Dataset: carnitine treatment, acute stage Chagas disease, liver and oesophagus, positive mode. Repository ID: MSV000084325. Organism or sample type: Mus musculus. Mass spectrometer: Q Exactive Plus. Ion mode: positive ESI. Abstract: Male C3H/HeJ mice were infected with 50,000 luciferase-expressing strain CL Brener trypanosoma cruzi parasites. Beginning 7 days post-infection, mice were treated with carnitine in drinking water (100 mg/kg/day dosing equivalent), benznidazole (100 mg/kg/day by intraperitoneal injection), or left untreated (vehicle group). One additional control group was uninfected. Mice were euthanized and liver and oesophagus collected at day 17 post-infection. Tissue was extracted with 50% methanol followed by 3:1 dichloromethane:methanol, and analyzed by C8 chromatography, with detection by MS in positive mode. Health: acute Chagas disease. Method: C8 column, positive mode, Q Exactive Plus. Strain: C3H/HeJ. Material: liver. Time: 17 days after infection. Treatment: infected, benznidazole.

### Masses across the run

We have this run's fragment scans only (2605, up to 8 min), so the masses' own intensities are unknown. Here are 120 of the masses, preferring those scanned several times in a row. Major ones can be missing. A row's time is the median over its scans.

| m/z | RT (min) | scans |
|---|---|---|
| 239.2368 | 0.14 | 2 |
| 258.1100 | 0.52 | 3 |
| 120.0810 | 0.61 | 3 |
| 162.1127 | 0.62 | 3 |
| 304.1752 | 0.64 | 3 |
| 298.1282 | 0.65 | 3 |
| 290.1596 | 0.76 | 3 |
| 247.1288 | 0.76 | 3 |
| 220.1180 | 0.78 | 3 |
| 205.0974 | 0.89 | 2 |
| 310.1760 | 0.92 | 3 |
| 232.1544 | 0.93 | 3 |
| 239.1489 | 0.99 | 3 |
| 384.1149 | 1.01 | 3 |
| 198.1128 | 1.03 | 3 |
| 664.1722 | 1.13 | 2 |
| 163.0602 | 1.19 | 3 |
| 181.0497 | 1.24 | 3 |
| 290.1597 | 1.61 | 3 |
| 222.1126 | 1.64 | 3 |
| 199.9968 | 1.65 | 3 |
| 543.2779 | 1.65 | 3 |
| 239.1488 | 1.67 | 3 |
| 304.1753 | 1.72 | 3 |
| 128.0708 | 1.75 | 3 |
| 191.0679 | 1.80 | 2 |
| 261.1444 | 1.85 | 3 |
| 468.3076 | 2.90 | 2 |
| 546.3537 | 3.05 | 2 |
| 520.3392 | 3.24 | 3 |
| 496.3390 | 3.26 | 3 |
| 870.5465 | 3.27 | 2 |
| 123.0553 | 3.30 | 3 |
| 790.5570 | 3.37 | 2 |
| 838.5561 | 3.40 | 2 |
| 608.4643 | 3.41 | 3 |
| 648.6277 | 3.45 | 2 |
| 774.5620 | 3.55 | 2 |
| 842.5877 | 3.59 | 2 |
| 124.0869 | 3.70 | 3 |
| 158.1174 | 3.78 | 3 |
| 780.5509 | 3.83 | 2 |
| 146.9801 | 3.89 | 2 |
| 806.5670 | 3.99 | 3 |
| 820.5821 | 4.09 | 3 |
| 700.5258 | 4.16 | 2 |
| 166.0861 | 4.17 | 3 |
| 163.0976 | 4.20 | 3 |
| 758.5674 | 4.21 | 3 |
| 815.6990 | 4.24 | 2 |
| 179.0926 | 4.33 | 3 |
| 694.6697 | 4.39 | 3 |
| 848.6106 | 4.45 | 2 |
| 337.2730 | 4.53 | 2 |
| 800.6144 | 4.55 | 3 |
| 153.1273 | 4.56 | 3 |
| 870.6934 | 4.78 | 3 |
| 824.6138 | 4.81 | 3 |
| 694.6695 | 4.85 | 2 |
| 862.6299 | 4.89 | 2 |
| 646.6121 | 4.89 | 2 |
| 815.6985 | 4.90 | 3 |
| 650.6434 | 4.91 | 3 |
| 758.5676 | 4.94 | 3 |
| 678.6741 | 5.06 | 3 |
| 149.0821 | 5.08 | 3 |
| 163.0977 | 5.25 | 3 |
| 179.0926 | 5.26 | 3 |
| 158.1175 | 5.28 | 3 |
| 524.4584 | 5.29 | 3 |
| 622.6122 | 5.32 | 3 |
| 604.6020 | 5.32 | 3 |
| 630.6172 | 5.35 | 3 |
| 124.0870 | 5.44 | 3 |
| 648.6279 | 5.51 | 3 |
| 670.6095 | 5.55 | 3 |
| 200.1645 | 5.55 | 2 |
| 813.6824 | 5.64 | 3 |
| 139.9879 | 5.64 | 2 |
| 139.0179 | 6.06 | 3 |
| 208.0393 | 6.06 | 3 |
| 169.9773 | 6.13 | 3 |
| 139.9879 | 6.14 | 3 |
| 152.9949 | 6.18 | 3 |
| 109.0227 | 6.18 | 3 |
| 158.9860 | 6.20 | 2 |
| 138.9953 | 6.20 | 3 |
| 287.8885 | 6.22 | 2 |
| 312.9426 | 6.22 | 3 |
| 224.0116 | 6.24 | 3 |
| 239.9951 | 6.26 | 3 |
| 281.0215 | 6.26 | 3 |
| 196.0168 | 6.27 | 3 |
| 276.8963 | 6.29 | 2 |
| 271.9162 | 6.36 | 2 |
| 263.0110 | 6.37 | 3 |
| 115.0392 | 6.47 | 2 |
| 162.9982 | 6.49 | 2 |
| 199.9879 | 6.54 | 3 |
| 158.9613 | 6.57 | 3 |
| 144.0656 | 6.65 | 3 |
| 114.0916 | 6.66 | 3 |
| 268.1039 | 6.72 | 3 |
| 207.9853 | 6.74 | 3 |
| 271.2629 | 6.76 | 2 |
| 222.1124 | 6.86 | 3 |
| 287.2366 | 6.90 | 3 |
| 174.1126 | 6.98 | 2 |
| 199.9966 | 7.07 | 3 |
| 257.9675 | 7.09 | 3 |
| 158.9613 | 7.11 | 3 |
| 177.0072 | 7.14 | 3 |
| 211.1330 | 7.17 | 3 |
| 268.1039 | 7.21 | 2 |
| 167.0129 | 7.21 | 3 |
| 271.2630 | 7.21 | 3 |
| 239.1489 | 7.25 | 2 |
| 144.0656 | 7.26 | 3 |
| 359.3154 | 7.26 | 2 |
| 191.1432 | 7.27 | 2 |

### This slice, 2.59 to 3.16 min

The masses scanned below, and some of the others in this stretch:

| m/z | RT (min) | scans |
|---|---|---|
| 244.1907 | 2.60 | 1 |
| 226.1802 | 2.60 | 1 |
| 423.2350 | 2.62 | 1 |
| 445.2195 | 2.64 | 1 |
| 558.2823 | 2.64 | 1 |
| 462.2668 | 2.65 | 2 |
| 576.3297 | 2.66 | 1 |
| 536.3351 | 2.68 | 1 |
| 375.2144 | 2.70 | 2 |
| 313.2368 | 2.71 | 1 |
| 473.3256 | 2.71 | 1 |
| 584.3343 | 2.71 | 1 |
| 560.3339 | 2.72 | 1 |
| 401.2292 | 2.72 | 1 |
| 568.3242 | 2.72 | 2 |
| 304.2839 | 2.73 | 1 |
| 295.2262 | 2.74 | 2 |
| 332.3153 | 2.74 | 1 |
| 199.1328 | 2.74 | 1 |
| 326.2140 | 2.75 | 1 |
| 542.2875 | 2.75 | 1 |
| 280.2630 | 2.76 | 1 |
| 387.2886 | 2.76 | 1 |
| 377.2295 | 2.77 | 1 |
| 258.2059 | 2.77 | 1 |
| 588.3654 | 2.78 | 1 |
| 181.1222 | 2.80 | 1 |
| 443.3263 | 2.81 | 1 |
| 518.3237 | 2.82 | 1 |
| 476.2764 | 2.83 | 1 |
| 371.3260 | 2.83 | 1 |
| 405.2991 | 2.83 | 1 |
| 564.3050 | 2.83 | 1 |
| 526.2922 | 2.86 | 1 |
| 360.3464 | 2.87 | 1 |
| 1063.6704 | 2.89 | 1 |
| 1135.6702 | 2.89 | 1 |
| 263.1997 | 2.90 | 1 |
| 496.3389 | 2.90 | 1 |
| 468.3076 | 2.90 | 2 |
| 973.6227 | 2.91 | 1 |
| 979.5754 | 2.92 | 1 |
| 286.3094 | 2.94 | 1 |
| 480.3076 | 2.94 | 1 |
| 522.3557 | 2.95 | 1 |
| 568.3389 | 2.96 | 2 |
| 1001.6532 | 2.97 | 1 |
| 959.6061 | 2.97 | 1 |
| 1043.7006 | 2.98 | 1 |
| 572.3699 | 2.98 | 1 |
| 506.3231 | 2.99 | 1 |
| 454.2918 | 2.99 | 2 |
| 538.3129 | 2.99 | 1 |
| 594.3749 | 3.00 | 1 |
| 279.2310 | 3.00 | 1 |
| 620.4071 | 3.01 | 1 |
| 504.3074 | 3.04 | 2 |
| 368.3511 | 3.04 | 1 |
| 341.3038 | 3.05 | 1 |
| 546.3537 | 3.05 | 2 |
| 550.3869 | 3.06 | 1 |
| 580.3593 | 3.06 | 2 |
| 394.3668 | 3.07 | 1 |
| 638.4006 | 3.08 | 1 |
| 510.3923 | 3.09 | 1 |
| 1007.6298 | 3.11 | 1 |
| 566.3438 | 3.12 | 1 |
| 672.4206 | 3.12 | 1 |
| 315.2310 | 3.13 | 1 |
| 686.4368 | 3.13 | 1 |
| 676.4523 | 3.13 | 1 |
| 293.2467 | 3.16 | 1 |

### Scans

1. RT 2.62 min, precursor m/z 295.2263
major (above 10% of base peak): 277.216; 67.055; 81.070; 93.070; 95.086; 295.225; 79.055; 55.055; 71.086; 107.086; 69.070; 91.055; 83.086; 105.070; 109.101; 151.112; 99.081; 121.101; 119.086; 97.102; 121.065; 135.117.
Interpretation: Fragment formulas: 277.216 C18H29O2+, 67.055 C5H7+. Ion formula C18H31O3+; adduct and structure open. Confidence 1.00.

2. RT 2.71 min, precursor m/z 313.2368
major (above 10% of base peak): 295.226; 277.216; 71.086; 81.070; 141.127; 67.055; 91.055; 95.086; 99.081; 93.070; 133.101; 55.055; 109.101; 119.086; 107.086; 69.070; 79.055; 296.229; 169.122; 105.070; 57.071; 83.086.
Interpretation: Fragments: 295.226 C18H31O3+, 277.216 C18H29O2+, 81.070 C6H9+, 71.086 C5H11+. Ion formula C18H33O4+; adduct and structure open. Confidence 1.00.
Structure candidates for C18H32O4 [M+H]+, most likely first: CCCCCC(=O)CCCC(=O)CCCCCCCC(=O)O (in silico) (0.08); something else (0.92)

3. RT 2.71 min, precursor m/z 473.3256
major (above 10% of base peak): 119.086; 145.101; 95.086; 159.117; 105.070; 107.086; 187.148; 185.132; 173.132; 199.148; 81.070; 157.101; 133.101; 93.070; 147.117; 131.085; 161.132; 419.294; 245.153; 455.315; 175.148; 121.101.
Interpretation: Assigned ions: 145.101 C11H13+, 119.086 C9H11+. Ion formula C29H45O5+; adduct and structure open. Confidence 1.00.

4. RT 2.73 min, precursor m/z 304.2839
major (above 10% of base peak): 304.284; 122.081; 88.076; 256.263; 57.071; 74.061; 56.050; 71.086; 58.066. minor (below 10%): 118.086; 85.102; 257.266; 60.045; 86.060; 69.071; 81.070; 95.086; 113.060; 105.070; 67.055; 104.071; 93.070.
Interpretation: Assigned product ions: 122.081 C4H12NO3+, 88.076 C4H10NO+. Ion formula C17H38NO3+; adduct and structure open. Confidence 0.98. Class: Organonitrogen compounds.

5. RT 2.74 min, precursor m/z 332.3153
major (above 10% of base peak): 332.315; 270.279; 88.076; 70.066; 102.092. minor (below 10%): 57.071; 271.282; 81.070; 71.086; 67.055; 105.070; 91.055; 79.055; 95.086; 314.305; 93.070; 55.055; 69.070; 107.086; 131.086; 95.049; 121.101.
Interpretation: Assigned ions: 270.279 C17H36NO+, 105.070 C8H9+, 81.070 C6H9+, 71.086 C5H11+, 67.055 C5H7+, 57.071 C4H9+. Ion formula probably C19H42NO3+. Confidence 0.75.

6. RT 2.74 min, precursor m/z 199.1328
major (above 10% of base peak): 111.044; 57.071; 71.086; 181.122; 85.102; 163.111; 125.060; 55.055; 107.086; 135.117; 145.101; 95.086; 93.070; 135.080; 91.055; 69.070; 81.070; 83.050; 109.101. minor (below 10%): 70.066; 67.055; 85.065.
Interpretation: Fragment formulas: 111.044 C6H7O2+, 71.086 C5H11+, 57.071 C4H9+. Ion formula C11H19O3+; adduct and structure open. Confidence 0.99.

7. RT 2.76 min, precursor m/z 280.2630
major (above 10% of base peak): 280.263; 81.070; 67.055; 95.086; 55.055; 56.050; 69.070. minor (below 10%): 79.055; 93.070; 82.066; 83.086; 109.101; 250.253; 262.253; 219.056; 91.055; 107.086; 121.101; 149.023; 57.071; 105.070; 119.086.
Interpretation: Ion formula C18H34NO+; adduct and structure open. Confidence 0.99.

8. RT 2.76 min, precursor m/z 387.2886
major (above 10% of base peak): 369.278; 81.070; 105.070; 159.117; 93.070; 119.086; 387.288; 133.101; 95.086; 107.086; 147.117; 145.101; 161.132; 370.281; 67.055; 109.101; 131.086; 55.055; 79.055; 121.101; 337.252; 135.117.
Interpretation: Ion formula C25H39O3+; adduct and structure open. Confidence 1.00. Class: Steroids and steroid derivatives.

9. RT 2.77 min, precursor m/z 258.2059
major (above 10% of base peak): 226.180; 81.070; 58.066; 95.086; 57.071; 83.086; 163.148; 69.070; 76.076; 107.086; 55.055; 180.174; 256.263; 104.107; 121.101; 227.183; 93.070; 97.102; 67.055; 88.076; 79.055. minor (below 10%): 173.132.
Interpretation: Ion formula C14H28NO3+; adduct and structure open. Confidence 0.99.
Structure candidates for C14H27NO3 [M+H]+, most likely first: N-Lauroylglycine, CCCCCCCCCCCC(=O)NCC(=O)O (0.08); 14-amino-14-oxotetradecanoic acid, NC(=O)CCCCCCCCCCCCC(=O)O (in silico) (0.04); something else (0.88)

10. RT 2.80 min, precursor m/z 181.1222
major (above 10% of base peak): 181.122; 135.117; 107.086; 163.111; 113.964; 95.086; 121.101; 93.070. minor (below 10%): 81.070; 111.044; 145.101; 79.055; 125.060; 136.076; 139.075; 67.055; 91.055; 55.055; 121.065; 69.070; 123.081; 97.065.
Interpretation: Losses: H2O (water) to 163.111, CH2O2 (formic acid (or H2O + CO)) to 135.117, C3H6O2 (methyl acetate or propionic acid) to 107.086. Level 3: C11H16O2 | [M+H]+ | Dihydroactinidiolide or isomer | CC1(C)CCCC2(C)OC(=O)C=C12. (Organoheterocyclic compounds / Benzofurans)

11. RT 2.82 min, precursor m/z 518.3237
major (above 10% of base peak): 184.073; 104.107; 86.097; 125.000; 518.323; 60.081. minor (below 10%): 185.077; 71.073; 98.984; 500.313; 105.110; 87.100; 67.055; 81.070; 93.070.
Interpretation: Ion formula C24H50NNaO7P+; adduct and structure open. Confidence 0.92. Class: Glycerophospholipids. This ion alone may not settle the call.

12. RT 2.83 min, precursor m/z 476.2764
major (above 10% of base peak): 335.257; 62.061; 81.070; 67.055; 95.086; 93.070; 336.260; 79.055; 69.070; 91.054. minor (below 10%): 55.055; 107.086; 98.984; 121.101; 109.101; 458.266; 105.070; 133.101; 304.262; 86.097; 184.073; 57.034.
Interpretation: Ion formula C23H43NO7P+; adduct and structure open. Confidence 1.00. Class: Glycerophospholipids.

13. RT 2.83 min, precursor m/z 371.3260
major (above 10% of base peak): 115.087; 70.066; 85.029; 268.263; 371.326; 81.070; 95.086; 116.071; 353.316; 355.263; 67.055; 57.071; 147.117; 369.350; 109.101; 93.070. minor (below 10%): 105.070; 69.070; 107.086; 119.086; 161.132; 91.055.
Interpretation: Peaks explained: 268.263 C17H34NO+, 115.087 C5H11N2O+, 95.086 C7H11+, 85.029 C4H5O2+, 81.070 C6H9+, 70.066 C4H8N+. Ion formula C21H43N2O3+; adduct and structure open. Confidence 1.00. Class: Carboxylic acids and derivatives.

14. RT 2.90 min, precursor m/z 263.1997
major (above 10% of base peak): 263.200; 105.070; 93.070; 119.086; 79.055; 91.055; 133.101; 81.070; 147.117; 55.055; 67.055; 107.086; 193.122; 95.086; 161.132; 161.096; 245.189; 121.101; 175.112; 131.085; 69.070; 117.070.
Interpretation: Ion formula C17H27O2+; adduct and structure open. Confidence 1.00.

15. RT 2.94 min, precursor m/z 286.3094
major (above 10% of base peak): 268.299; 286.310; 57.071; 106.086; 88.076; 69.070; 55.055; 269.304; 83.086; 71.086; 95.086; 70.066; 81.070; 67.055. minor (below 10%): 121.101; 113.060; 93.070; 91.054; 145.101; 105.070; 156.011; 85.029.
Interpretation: Ion formula C18H40NO+; adduct and structure open. Confidence 0.96.

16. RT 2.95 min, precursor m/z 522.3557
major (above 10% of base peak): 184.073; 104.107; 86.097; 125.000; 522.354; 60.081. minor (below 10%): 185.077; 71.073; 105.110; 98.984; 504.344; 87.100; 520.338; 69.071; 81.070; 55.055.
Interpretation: lysophosphatidylcholine; LPC 18:1; C26H52NO7P; [M+H]+. Double-bond position and branching are not determined.

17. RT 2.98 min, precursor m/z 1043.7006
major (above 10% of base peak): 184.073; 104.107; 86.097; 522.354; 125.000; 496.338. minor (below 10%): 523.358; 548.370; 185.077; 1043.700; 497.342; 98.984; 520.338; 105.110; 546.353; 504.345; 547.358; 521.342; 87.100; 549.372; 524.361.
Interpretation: Appears at about the same time as scan 16, and the two masses fit one molecule, C26H52NO7P, as [M+H]+ there and [2M+H]+ here. The ion is then C52H105N2O14P2+.

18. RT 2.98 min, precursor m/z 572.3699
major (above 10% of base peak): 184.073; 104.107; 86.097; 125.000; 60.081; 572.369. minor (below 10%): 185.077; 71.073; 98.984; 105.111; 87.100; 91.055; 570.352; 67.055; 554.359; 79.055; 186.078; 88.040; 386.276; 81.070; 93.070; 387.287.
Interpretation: Ion formula C28H56NNaO7P+; adduct and structure open. Confidence 0.91. Class: Glycerophospholipids. This ion alone may not settle the call.

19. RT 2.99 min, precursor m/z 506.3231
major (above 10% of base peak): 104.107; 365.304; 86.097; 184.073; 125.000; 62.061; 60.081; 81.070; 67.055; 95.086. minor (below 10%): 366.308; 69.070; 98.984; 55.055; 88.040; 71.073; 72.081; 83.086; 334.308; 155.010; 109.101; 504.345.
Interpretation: Ion formula C25H49NO7P+; adduct and structure open. Confidence 1.00. Class: Glycerophospholipids.

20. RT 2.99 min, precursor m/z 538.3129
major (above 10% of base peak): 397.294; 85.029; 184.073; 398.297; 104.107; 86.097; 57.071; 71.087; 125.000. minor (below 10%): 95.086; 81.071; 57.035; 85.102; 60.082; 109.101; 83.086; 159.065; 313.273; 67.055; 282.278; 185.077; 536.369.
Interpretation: Ion formula C25H49NO9P+; adduct and structure open. Confidence 0.95. Class: Glycerophospholipids.

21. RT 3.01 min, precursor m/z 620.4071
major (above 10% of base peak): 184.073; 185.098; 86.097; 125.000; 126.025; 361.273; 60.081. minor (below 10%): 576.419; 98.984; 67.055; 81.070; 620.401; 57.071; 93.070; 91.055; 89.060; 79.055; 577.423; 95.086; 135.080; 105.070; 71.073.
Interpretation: Low-mass fragments fit 86.097 C5H12N+, 81.070 C6H9+, 67.055 C5H7+, 60.081 C3H10N+, 57.071 C4H9+.

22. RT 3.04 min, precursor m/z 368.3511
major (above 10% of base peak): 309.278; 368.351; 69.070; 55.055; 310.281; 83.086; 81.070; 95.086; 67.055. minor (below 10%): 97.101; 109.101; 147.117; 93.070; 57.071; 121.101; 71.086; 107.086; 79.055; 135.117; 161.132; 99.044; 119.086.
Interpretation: Tentatively the lipid FA 18:1 ester of choline (C23H46NO2, [M]+). Confidence 0.62.

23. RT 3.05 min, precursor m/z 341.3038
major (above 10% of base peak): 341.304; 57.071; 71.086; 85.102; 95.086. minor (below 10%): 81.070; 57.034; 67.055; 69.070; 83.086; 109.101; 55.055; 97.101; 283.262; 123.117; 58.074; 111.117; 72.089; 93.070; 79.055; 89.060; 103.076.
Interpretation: Ion formula C21H41O3+; adduct and structure open. Confidence 1.00. Class: Glycerolipids. May be an in-source fragment.

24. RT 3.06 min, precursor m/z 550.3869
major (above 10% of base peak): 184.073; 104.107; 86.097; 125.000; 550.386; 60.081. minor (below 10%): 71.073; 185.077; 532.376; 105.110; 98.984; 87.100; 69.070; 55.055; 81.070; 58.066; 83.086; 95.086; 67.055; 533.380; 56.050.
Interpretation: Level 3: LPC 20:1 | C28H56NO7P | [M+H]+.

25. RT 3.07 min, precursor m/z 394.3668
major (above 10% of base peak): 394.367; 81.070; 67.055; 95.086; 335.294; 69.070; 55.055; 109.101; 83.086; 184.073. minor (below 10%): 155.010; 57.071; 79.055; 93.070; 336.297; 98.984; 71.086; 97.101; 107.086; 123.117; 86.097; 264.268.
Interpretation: Fragment formulas: 95.086 C7H11+, 81.070 C6H9+, 67.055 C5H7+. C25H48NO2+; most likely C25H48NO2 as [M]+. No structure assigned. Confidence 0.91.

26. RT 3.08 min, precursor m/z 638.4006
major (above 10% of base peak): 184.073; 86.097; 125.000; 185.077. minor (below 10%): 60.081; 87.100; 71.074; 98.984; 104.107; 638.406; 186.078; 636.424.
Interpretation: Tentatively the lipid PC 23:1;O2 (C31H60NO10P, [M+H]+). Confidence 0.64.

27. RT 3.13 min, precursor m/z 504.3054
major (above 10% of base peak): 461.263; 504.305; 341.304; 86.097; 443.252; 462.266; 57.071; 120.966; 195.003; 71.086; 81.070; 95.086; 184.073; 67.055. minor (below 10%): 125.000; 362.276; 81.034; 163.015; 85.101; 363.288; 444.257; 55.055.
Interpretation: Ion formula C23H48NNaO7P+; adduct and structure open. Confidence 0.99. Class: Glycerophospholipids.

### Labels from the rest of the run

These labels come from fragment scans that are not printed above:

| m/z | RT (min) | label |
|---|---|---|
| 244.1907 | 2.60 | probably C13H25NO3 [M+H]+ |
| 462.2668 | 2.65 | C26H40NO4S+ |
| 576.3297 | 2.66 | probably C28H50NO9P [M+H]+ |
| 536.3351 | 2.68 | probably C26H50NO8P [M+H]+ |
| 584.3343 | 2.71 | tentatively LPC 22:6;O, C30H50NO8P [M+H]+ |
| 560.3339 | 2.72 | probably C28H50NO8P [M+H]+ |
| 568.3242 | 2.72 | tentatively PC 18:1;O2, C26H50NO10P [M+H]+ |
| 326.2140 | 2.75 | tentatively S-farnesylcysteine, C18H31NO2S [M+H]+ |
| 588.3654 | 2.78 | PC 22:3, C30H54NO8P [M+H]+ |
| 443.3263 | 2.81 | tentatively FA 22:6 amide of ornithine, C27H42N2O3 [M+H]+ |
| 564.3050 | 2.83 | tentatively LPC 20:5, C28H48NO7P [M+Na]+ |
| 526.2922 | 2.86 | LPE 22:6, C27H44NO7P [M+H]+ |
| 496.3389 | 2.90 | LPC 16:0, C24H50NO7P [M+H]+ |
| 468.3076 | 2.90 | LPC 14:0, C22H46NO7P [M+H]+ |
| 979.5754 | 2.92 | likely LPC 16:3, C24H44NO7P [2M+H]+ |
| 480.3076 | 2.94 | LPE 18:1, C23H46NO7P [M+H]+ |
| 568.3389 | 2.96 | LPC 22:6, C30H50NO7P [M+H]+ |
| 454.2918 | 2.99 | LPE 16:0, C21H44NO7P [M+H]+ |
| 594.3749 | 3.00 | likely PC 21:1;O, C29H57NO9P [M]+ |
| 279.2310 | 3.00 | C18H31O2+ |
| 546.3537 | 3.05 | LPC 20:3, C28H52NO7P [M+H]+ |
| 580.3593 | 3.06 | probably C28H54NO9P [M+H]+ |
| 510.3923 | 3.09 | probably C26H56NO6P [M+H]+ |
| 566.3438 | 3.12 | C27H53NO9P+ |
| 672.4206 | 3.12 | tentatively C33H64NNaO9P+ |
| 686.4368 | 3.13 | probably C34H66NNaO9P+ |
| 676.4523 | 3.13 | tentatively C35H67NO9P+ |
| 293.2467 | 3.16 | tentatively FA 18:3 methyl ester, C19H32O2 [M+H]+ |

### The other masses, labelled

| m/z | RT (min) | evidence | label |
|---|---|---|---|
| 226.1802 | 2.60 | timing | probably [M+H-H2O]+ of the molecule that gives 244.1907 (C13H25NO3) |
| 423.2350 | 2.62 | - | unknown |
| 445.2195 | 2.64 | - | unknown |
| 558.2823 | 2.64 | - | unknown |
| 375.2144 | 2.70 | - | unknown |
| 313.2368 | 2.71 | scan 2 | C18H33O4+ |
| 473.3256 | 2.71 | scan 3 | C29H45O5+ |
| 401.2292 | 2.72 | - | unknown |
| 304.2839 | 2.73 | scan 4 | C17H38NO3+ |
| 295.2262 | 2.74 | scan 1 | C18H31O3+ |
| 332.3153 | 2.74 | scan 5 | tentatively C19H42NO3+ |
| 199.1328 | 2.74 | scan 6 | C11H19O3+ |
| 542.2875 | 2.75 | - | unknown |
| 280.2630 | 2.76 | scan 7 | C18H34NO+ |
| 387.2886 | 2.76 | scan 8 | C25H39O3+ |
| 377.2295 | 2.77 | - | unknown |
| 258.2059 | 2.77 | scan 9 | C14H28NO3+ |
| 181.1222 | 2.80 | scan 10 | tentatively Dihydroactinidiolide or an isomer, C11H16O2 [M+H]+ |
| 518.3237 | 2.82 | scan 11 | probably C24H50NNaO7P+ |
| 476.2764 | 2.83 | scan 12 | C23H43NO7P+ |
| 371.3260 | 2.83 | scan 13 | C21H43N2O3+ |
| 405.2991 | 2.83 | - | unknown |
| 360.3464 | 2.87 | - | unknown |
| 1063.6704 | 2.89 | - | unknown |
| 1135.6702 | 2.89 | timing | probably [2M+H]+ of the molecule that gives 568.3389 (LPC 22:6) |
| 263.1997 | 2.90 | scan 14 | C17H27O2+ |
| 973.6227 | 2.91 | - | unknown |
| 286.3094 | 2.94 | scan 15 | C18H40NO+ |
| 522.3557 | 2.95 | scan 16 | LPC 18:1, C26H52NO7P [M+H]+ |
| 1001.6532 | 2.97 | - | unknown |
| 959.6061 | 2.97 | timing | probably [2M+H]+ of the molecule that gives 480.3076 (LPE 18:1) |
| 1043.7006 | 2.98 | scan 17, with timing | probably [2M+H]+ of the molecule that gives 522.3557 (LPC 18:1) |
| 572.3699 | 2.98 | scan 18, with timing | probably [M+Na]+ of the molecule that gives 550.3869 (LPC 20:1) |
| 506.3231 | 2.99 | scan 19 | C25H49NO7P+ |
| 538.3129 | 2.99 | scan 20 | C25H49NO9P+ |
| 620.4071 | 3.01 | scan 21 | unknown |
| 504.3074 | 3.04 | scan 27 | C23H48NNaO7P+ |
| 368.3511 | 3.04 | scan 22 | tentatively FA 18:1 ester of choline, C23H46NO2 [M]+ |
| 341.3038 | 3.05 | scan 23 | C21H41O3+ |
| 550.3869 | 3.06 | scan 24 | LPC 20:1, C28H56NO7P [M+H]+ |
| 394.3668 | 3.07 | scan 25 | probably C25H48NO2 [M]+ |
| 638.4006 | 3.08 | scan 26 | tentatively PC 23:1;O2, C31H60NO10P [M+H]+ |
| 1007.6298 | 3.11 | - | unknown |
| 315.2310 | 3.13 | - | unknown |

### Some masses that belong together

- At 2.60 min, 2 masses probably come from one molecule, C13H25NO3: 244.1907 [M+H]+ and 226.1802 [M+H-H2O]+.
- At 2.94 min, 2 masses probably come from one molecule, LPE 18:1 (C23H46NO7P): 480.3076 [M+H]+ and 959.6061 [2M+H]+.
- At 2.95 min, 2 masses probably come from one molecule, LPC 18:1 (C26H52NO7P): 522.3557 [M+H]+ and 1043.7006 [2M+H]+.
- At 2.96 min, 2 masses probably come from one molecule, LPC 22:6 (C30H50NO7P): 568.3389 [M+H]+ and 1135.6702 [2M+H]+.
- At 3.06 min, 2 masses probably come from one molecule, LPC 20:1 (C28H56NO7P): 550.3869 [M+H]+ and 572.3699 [M+Na]+.